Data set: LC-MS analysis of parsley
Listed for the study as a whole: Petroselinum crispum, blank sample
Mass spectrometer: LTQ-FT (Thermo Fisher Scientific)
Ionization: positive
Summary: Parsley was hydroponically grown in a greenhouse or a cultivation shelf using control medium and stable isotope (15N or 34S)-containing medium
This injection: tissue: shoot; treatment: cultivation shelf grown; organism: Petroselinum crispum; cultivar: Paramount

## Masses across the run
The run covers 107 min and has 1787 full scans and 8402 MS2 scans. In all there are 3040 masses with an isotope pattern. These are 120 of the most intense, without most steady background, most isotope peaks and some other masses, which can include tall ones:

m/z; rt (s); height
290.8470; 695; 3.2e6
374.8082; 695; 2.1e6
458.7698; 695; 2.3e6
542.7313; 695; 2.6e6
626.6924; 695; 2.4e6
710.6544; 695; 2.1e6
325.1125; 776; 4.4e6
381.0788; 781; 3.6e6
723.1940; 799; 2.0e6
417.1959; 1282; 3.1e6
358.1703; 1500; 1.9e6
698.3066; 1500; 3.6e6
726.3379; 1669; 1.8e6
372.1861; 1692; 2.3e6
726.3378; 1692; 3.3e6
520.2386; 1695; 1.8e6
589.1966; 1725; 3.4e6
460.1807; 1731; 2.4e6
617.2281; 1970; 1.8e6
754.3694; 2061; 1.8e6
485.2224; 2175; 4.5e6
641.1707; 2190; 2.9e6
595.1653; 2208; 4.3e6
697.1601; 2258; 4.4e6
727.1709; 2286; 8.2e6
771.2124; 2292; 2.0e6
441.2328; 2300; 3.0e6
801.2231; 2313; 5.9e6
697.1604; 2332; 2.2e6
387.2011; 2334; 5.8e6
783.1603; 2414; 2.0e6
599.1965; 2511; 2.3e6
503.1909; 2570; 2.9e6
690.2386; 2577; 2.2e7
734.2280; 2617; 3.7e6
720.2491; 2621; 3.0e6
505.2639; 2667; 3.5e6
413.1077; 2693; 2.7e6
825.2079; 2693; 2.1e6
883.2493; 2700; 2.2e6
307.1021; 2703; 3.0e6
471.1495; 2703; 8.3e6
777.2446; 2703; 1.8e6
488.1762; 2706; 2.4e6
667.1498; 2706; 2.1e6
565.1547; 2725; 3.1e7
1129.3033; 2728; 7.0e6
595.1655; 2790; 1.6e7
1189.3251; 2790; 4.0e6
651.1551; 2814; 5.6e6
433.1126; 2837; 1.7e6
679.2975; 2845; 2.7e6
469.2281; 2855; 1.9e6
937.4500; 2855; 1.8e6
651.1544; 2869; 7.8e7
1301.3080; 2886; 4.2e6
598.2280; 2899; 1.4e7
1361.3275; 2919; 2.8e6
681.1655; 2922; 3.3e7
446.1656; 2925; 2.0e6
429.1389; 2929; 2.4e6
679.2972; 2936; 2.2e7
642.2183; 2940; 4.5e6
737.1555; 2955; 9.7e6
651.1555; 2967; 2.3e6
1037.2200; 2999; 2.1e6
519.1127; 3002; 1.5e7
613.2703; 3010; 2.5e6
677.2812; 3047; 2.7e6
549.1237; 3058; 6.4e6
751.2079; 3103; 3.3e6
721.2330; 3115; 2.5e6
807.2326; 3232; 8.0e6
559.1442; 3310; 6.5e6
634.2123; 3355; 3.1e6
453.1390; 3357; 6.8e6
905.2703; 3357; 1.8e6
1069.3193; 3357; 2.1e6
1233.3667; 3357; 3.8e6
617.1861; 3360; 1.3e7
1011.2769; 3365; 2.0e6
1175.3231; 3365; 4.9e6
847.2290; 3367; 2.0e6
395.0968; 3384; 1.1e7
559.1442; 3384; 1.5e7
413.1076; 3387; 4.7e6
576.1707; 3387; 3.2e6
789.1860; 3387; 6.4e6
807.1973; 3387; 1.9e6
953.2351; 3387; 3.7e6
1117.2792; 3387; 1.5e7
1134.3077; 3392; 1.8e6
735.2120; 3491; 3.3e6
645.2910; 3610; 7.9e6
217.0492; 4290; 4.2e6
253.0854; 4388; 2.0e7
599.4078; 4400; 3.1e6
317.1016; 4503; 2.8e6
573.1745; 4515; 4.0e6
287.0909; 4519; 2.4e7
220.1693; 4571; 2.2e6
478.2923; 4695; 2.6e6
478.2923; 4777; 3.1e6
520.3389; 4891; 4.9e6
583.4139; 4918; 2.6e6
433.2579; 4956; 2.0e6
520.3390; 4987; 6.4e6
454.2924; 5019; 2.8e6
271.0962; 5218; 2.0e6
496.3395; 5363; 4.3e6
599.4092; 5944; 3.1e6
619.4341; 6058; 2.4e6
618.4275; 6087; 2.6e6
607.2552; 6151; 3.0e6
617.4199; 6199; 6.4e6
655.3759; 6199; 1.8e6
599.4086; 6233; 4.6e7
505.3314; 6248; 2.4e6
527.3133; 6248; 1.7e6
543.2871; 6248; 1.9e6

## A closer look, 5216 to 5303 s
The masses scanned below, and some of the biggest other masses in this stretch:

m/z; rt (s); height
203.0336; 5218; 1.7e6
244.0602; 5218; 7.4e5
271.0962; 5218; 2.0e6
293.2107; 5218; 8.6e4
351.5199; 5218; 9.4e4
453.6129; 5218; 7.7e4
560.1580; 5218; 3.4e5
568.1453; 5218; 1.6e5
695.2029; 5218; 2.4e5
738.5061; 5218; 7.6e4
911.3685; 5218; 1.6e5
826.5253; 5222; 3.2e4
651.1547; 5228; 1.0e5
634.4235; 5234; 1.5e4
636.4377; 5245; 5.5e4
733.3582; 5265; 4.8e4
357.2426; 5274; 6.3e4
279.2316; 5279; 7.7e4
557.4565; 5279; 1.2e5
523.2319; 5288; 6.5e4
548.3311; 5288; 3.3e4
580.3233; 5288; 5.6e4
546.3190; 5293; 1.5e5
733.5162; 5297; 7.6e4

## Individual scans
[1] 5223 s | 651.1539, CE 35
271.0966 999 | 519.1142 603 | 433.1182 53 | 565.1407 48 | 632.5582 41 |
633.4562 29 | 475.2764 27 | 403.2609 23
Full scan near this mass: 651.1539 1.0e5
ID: Neutral losses: C5H8O4 to 519.1142. Tentative formulas, best first: C29H31O17+, score 0.82; C27H32NaO17+, score 0.12. Top candidate: [M+H]+ of C29H30O17. If C29H31O17+: assigned product ions: 519.1142 C24H23O13+, 271.0966 C16H15O4+.

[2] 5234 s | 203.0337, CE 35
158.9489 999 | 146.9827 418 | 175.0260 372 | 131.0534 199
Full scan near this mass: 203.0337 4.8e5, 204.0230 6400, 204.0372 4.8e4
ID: Reads as inorganic or metal-containing ion. (p = 0.80)

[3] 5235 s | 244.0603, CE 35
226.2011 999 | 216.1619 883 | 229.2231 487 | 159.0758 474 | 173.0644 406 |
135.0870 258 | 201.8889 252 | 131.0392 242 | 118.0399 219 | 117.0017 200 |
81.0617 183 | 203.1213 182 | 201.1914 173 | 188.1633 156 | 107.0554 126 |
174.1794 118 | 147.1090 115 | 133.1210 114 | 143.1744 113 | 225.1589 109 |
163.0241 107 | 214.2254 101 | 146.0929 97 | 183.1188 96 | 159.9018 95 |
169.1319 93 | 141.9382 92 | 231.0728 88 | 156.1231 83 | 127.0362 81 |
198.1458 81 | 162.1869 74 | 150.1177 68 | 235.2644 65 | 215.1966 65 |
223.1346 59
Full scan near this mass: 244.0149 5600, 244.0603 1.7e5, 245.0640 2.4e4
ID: No annotation.

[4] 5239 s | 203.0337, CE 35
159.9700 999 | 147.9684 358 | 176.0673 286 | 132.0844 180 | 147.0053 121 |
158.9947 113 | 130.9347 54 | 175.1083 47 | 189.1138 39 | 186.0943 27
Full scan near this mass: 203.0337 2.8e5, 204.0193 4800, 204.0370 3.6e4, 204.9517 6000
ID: Reads as inorganic or metal-containing ion. A better scan would help confirm this. (p = 0.78)

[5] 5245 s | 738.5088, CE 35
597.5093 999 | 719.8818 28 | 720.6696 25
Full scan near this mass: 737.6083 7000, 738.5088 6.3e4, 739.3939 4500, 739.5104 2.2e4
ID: Tentative formulas, best first: C41H73NO8P+, score 0.20.

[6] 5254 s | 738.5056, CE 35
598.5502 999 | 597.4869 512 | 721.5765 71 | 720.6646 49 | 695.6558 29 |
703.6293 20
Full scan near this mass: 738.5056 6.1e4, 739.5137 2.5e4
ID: Lipid: PE 36:5 (C41H72NO8P, [M+H]+).
Peak assignments: 597.4869 C39H65O4+ (C2H8NO4P lost)

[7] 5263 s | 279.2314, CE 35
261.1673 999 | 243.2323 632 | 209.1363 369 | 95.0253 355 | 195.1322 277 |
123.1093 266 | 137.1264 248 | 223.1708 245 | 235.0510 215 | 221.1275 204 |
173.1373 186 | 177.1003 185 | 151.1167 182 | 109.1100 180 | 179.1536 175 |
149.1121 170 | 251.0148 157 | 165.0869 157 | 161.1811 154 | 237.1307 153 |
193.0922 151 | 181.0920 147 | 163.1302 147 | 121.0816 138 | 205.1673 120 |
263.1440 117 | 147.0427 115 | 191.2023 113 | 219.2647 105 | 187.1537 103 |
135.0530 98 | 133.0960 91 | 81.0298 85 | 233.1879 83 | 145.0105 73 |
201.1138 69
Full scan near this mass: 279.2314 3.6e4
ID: Best ion formula, uncertain: C18H31O2+. Some main peaks are unassigned, so the spectrum may be mixed.

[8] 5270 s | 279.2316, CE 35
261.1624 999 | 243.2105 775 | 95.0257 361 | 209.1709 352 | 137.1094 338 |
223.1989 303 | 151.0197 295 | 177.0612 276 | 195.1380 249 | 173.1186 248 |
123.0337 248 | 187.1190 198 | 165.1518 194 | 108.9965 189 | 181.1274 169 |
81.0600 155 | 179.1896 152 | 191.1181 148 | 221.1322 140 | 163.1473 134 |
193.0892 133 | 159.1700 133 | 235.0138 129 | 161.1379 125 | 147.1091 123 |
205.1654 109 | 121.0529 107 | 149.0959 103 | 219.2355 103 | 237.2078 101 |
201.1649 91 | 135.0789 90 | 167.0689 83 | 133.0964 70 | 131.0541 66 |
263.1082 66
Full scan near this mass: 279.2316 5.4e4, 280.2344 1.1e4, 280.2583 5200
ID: Best ion formula, uncertain: C18H31O2+. Some main peaks are unassigned, so the spectrum may be mixed.

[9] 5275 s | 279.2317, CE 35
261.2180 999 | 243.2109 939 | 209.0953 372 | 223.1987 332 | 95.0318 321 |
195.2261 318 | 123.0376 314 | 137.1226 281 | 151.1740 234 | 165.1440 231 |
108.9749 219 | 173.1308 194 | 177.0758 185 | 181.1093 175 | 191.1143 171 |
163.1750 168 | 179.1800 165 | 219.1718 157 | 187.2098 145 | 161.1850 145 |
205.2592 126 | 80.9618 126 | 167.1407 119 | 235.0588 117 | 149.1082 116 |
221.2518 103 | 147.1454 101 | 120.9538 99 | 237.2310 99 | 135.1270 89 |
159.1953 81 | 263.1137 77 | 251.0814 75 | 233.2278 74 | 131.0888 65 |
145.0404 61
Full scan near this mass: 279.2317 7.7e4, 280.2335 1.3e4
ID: Best ion formula, uncertain: C18H31O2+. Some main peaks are unassigned, so the spectrum may be mixed.

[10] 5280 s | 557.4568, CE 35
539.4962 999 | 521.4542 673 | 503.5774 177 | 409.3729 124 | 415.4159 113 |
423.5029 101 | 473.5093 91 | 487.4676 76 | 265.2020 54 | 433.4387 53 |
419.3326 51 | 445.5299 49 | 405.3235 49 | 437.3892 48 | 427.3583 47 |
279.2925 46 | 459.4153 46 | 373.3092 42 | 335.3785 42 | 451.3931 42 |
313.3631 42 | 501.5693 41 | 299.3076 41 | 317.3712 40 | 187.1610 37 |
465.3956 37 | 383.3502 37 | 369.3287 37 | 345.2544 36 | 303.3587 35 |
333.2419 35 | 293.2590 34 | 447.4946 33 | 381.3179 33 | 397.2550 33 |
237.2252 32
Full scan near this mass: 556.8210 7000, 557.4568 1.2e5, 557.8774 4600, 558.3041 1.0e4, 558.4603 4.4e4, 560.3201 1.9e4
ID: Best ion formula, uncertain: C36H61O4+. Some main peaks are unassigned, so the spectrum may be mixed.

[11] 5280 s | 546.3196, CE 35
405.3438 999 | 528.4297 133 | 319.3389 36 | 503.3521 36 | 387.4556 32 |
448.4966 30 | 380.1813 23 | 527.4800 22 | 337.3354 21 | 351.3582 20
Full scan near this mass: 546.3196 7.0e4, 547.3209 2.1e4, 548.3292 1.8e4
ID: Best ion formula, uncertain: C27H49NO8P+. A better scan would help confirm this.

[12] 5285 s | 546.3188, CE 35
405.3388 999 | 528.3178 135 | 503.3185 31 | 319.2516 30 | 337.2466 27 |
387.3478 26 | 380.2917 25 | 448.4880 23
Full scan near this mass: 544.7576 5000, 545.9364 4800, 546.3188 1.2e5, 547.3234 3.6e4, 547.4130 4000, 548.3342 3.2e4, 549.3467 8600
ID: Best ion formula, uncertain: C27H49NO8P+. A better scan would help confirm this.

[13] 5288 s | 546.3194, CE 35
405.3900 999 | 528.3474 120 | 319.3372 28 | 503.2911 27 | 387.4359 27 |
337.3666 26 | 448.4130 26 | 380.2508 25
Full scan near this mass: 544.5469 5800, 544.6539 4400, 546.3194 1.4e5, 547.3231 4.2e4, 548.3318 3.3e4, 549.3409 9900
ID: Best ion formula, uncertain: C27H49NO8P+. A better scan would help confirm this. Some main peaks are unassigned, so the spectrum may be mixed.

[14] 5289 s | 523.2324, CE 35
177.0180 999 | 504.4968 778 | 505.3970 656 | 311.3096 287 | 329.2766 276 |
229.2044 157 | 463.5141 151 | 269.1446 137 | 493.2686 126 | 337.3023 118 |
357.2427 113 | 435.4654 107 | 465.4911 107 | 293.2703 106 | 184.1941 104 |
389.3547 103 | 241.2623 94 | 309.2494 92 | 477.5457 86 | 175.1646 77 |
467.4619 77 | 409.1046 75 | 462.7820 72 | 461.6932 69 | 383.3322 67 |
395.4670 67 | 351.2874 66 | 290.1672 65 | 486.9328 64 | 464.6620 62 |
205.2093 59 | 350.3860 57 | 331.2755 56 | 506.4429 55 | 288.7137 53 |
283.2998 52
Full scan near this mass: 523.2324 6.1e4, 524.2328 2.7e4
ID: Best ion formula, uncertain: C30H35O8+. Some main peaks are unassigned, so the spectrum may be mixed.

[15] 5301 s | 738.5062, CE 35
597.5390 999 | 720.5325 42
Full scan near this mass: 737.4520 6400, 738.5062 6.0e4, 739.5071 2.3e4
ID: Tentative formulas, best first: C41H73NO8P+, score 0.58. Top candidate: [M+H]+ of C41H72NO8P.

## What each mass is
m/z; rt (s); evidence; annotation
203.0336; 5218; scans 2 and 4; probably an inorganic or metal-containing ion
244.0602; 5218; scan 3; no label
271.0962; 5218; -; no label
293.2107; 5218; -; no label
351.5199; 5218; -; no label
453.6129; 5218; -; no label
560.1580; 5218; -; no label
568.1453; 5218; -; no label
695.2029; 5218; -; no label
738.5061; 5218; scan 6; PE 36:5, C41H72NO8P [M+H]+
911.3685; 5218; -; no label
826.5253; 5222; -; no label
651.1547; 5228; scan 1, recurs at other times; no label (perhaps background, or a peak's tail)
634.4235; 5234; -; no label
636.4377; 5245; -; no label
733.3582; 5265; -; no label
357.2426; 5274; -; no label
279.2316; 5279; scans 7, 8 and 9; tentatively C18H31O2+ (the spectrum may be mixed)
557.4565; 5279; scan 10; tentatively C36H61O4+ (the spectrum may be mixed)
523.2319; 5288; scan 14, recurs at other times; tentatively C30H35O8+ (the spectrum may be mixed) (perhaps background, or a peak's tail)
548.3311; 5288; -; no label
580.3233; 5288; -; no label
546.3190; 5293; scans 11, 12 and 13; tentatively C27H49NO8P+
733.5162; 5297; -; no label